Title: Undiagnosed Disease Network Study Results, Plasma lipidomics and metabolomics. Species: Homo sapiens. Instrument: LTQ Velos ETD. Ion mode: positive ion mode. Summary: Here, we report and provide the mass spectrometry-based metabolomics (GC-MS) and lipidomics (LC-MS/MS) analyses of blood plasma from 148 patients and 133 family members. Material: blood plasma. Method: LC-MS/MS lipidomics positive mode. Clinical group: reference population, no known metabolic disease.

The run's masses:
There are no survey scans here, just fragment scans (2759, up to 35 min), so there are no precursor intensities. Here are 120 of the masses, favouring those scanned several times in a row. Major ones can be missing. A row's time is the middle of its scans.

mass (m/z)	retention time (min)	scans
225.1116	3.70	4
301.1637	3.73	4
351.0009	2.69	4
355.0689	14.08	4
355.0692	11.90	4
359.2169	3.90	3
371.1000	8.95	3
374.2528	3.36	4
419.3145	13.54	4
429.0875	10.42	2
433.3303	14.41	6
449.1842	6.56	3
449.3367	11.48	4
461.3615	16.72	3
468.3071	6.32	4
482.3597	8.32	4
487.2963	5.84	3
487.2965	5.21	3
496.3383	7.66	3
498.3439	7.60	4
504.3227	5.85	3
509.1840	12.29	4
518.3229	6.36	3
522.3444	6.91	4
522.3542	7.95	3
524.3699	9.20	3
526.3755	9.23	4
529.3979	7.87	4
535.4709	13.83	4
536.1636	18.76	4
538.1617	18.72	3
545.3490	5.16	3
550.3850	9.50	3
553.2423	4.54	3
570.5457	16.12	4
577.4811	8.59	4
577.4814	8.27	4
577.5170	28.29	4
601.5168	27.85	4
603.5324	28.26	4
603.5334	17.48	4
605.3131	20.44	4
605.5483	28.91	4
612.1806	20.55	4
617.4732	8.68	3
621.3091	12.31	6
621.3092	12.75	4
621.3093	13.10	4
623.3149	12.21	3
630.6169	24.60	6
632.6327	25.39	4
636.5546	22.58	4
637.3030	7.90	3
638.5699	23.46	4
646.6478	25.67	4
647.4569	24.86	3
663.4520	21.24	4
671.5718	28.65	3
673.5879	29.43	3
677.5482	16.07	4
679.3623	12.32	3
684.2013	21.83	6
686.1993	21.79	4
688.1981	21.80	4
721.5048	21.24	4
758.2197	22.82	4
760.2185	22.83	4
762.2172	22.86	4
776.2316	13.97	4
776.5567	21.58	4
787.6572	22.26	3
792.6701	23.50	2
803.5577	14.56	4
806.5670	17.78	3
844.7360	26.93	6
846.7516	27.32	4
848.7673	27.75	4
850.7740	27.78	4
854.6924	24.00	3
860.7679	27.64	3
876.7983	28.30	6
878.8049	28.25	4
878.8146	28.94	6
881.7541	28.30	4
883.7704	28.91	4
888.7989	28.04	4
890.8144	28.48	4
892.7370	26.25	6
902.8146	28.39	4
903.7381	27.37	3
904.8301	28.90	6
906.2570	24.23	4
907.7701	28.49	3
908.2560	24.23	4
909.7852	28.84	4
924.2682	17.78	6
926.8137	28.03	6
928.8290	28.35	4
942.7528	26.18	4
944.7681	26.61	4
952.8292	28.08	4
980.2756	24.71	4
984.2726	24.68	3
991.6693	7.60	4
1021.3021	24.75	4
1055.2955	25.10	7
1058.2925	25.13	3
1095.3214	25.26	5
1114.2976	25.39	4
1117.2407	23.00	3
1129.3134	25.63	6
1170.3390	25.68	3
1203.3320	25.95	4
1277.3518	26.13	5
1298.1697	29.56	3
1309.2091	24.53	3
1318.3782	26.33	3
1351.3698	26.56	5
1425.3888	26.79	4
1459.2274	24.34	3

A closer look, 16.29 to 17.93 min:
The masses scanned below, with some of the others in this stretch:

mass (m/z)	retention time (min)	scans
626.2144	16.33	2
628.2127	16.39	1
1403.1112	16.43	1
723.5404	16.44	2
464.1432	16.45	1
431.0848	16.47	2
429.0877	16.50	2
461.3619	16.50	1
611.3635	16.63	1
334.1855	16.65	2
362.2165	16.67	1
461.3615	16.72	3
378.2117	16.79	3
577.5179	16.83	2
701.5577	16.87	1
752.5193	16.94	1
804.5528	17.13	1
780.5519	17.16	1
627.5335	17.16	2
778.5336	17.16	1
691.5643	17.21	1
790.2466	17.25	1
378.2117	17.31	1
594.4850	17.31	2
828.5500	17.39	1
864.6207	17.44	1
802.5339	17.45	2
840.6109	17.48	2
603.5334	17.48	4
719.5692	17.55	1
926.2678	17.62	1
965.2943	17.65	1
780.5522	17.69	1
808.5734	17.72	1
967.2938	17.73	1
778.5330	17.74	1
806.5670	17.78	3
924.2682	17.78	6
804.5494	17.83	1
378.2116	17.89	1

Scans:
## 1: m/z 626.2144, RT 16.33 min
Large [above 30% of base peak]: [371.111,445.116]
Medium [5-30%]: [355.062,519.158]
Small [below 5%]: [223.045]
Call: Reads as siloxane background ion. A better scan would help confirm this. Confidence 0.93.

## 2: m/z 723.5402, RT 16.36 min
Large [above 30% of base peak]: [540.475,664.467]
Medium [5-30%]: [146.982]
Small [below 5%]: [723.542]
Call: A weak lead: SM 34:2;O2, C39H77N2O6P, [M+Na]+. Confidence 0.55.
Annotated peaks:
- 723.542: C39H77N2NaO6P+ precursor
- 664.467: C36H68NNaO6P+
- 146.982: C2H5NaO4P+

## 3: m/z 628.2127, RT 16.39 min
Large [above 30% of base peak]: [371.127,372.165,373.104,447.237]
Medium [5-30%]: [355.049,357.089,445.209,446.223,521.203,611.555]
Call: Reads as siloxane background ion. A better scan would help confirm this. Confidence 0.89.

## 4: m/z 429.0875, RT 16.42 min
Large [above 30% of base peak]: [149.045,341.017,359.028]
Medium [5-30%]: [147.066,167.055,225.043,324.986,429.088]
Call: Reads as siloxane background ion. Confidence 0.95.

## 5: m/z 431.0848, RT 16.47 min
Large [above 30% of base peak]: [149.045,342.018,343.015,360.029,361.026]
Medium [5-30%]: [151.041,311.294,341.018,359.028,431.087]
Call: Reads as metal adduct ion. Confidence 0.54.

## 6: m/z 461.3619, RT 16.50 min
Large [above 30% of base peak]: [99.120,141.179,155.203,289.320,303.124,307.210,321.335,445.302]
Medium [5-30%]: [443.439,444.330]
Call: Ion formula probably C29H49O4+. A better scan would help confirm this. Some main peaks are unassigned, so the spectrum may be mixed.

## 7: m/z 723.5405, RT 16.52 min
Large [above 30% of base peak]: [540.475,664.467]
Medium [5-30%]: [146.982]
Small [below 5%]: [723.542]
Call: A weak lead: SM 34:2;O2, C39H77N2O6P, [M+Na]+. Confidence 0.55.
Annotated peaks:
- 723.542: C39H77N2NaO6P+ precursor
- 664.467: C36H68NNaO6P+
- 146.982: C2H5NaO4P+

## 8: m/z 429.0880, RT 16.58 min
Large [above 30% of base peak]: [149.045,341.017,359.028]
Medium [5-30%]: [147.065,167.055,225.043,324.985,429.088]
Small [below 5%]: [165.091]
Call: Reads as siloxane background ion. Confidence 0.95.

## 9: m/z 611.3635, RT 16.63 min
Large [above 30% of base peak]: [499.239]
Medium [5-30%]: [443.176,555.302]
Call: Ion formula probably C40H52O3P+. Confidence 0.66.
Candidates for C40H51O3P [M+H]+, with the chance of each:
- CC(C)(C)c1ccc(OP(Oc2ccc(-c3ccccc3)cc2)Oc2ccc(C(C)(C)C)cc2C(C)(C)C)c(C(C)(C)C)c1 (in silico): 0.10
- other: 0.90
Annotated peaks:
- 555.302: C36H44O3P+
- 499.239: C32H36O3P+
- 443.176: C28H28O3P+

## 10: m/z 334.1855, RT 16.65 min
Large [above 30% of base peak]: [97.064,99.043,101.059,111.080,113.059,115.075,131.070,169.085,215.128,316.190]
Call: Ion formula probably C15H28NO7+. This spectrum alone may not be enough to confirm it. Confidence 0.76.
Annotated peaks:
- 215.128: C11H19O4+
- 169.085: C9H13O3+
- 131.070: C6H11O3+
- 115.075: C6H11O2+
- 113.059: C6H9O2+
- 111.080: C7H11O+
- 101.059: C5H9O2+
- 99.043: C5H7O2+
- 97.064: C6H9O+

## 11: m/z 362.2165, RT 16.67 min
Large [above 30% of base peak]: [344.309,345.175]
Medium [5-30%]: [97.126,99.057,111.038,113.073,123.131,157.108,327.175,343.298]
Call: Composition C17H32NO7+; not identified further. A better scan would help confirm this.

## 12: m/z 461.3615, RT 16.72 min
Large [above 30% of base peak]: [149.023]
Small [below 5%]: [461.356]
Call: Likely formula C29H48O4 ([M+H]+, ion C29H49O4+). Confidence 0.97. Likely class: Benzene and substituted derivatives.
Candidates for C29H48O4 [M+H]+, with the chance of each:
- 1-O-decyl 2-O-undecyl benzene-1,2-dicarboxylate, CCCCCCCCCCCOC(=O)c1ccccc1C(=O)OCCCCCCCCCC: 0.18
- 2-henicosoxycarbonylbenzoic acid, CCCCCCCCCCCCCCCCCCCCCOC(=O)c1ccccc1C(=O)O: 0.13
- other: 0.69
Annotated peaks:
- 461.356: C29H49O4+ precursor
- 149.023: C8H5O3+

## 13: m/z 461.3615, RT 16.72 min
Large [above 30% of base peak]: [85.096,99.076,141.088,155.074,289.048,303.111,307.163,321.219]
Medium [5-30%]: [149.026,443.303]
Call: Composition C29H49O4+; not identified further. A better scan would help confirm this. Some main peaks are unassigned, so the spectrum may be mixed.

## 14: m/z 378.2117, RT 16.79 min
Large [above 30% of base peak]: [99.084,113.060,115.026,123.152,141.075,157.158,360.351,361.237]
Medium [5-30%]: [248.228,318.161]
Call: Unassigned.

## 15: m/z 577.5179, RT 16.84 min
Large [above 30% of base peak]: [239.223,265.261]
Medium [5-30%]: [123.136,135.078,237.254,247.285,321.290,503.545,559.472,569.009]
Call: Composition C37H69O4+; not identified further. A better scan would help confirm this.

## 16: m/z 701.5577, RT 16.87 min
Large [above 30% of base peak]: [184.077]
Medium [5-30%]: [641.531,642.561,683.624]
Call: Ion formula probably C39H78N2O6P+. A better scan would help confirm this.

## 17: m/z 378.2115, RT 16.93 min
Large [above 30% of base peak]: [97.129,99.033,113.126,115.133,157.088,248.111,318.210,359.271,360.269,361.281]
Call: No confident match or formula.

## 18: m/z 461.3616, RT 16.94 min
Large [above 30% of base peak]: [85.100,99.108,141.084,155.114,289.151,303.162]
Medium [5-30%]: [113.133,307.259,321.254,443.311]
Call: Ion formula probably C29H49O4+. A better scan would help confirm this. Some main peaks are unassigned, so the spectrum may be mixed.

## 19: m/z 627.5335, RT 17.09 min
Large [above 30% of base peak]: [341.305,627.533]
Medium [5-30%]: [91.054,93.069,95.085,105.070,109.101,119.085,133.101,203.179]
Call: Ion formula probably C41H71O4+.
Annotated peaks:
- 627.533: C41H71O4+ precursor
- 341.305: C21H41O3+
- 203.179: C15H23+
- 133.101: C10H13+
- 119.085: C9H11+
- 109.101: C8H13+
- 105.070: C8H9+
- 95.085: C7H11+
- 93.069: C7H9+
- 91.054: C7H7+

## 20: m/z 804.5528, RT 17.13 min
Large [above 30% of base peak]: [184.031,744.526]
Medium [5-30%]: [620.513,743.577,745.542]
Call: Likely formula C46H78NO8P ([M+H]+, ion C46H79NO8P+). Confidence 0.77. Likely class: Glycerophospholipids. A better scan would help confirm this.
Annotated peaks:
- 745.542: C44H76NO6P+•

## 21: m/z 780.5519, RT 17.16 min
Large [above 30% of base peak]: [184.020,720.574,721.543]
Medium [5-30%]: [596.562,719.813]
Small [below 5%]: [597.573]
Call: Ion formula probably C44H79NO8P+. A better scan would help confirm this.

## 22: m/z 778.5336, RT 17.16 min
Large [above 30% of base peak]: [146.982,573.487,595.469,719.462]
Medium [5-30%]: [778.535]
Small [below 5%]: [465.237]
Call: Ion formula probably C42H78NNaO8P+. Confidence 0.51. Likely class: Glycerophospholipids.
Annotated peaks:
- 778.535: C42H78NNaO8P+ precursor
- 719.462: C39H69NaO8P+
- 573.487: C37H65O4+
- 146.982: C2H5NaO4P+

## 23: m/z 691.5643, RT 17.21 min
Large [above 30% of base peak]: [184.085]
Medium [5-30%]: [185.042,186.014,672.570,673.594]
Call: Reads as inorganic or metal-containing ion. A better scan would help confirm this. Confidence 0.67.

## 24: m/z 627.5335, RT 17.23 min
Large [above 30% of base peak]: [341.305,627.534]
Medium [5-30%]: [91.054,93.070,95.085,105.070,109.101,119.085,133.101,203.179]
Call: Ion formula probably C41H71O4+.
Annotated peaks:
- 627.534: C41H71O4+ precursor
- 341.305: C21H41O3+
- 203.179: C15H23+
- 133.101: C10H13+
- 119.085: C9H11+
- 109.101: C8H13+
- 105.070: C8H9+
- 95.085: C7H11+
- 93.070: C7H9+
- 91.054: C7H7+

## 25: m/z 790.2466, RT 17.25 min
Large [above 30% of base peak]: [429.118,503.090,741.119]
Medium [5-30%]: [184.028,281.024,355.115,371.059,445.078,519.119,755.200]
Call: Reads as siloxane background ion. A better scan would help confirm this. Confidence 0.93.

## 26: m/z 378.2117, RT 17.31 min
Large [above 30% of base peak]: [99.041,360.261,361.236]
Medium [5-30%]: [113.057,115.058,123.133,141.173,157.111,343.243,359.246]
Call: No confident match or formula.

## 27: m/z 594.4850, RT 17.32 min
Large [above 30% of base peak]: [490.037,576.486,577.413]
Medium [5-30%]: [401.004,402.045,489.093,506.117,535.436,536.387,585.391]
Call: Composition C32H69NO6P+; not identified further. A better scan would help confirm this. Some main peaks are unassigned, so the spectrum may be mixed.

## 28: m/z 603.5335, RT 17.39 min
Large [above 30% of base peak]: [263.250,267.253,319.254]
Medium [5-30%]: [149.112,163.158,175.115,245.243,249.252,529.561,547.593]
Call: Composition C39H71O4+; not identified further. A better scan would help confirm this.

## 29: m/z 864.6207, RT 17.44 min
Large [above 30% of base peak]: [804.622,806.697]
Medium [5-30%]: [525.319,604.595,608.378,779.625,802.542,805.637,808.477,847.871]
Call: Ion formula probably C46H90NO11S+.

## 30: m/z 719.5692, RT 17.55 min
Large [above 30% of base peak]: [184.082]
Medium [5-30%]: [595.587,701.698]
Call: Ion formula probably C39H80N2O7P+. A better scan would help confirm this.

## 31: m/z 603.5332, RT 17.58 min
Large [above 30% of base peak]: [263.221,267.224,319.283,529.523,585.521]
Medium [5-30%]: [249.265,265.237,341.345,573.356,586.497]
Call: Ion formula probably C39H71O4+.

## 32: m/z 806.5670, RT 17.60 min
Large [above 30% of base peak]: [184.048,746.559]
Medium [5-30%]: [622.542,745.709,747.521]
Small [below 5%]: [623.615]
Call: Ion formula probably C46H81NO8P+. A better scan would help confirm this.

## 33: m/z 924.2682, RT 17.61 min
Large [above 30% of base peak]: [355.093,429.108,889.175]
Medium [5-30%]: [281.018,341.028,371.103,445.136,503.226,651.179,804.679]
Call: Reads as siloxane background ion. A better scan would help confirm this. Confidence 0.93.

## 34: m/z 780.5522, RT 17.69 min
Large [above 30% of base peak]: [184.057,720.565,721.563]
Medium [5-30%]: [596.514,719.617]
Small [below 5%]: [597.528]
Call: Ion formula probably C44H79NO8P+. A better scan would help confirm this.

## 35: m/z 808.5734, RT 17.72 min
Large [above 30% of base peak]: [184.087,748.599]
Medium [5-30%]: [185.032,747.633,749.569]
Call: A weak lead: PC 38:6, C46H80NO8P, [M+H]+. What was isolated is the M+2 isotope of that ion. Confidence 0.58.

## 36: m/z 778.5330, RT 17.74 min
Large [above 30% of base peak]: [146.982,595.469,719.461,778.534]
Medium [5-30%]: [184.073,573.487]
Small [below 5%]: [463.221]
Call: Ion formula probably C42H78NNaO8P+. Confidence 0.51. Likely class: Glycerophospholipids.
Annotated peaks:
- 778.534: C42H78NNaO8P+ precursor
- 719.461: C39H69NaO8P+
- 146.982: C2H5NaO4P+

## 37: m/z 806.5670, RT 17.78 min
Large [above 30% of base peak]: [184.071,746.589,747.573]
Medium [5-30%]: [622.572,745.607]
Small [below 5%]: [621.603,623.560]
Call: Ion formula probably C46H81NO8P+. A better scan would help confirm this.

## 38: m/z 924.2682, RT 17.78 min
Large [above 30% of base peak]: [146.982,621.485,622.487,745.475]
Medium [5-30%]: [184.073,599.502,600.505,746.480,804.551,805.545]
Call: Reads as siloxane background ion. A better scan would help confirm this. Confidence 0.93.

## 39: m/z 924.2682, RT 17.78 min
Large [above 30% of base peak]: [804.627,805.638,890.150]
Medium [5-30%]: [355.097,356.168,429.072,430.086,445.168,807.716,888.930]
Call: Reads as siloxane background ion. A better scan would help confirm this. Confidence 0.93.

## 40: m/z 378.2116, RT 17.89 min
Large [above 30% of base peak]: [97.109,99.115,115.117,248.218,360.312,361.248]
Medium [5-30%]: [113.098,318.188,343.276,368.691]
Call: Ion formula probably C17H32NO8+. A better scan would help confirm this. Some main peaks are unassigned, so the spectrum may be mixed.

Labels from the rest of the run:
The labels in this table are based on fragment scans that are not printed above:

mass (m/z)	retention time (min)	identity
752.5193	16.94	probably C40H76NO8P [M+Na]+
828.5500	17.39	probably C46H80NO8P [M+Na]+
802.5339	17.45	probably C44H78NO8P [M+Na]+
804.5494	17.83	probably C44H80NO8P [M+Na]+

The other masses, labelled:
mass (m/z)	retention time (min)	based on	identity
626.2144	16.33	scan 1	probably a siloxane background ion
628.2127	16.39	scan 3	probably a siloxane background ion
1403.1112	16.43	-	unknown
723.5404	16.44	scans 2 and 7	tentatively SM 34:2;O2, C39H77N2O6P [M+Na]+
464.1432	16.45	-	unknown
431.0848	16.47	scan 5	probably a metal adduct ion
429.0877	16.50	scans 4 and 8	probably a siloxane background ion
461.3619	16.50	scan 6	tentatively C29H49O4+ (the spectrum may be mixed)
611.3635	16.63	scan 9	tentatively C40H52O3P+
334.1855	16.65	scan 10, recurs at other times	tentatively C15H28NO7+ (perhaps background, or a peak's tail)
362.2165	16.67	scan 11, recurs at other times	probably C17H32NO7+ (perhaps background, or a peak's tail)
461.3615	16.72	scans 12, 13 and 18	probably C29H48O4 [M+H]+
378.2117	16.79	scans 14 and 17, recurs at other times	unknown (perhaps background, or a peak's tail)
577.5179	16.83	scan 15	probably C37H69O4+
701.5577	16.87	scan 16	tentatively C39H78N2O6P+
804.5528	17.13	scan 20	probably C46H78NO8P [M+H]+
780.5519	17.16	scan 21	tentatively C44H79NO8P+
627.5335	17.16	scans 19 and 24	tentatively C41H71O4+
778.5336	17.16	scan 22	tentatively C42H78NNaO8P+
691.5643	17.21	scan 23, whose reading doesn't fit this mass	unknown
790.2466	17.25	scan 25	probably a siloxane background ion
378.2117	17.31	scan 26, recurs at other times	unknown (perhaps background, or a peak's tail)
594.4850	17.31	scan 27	probably C32H69NO6P+ (the spectrum may be mixed)
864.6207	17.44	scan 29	tentatively C46H90NO11S+
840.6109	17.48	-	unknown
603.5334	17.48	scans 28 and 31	probably C39H71O4+
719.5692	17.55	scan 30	tentatively C39H80N2O7P+
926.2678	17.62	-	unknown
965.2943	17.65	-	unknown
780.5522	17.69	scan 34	tentatively C44H79NO8P+
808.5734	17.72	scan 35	perhaps an isotope peak of C46H81NO8P+
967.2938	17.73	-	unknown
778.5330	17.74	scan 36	tentatively C42H78NNaO8P+
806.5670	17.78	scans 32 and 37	tentatively C46H81NO8P+
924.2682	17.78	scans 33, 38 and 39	probably a siloxane background ion
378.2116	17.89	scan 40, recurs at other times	tentatively C17H32NO8+ (the spectrum may be mixed) (perhaps background, or a peak's tail)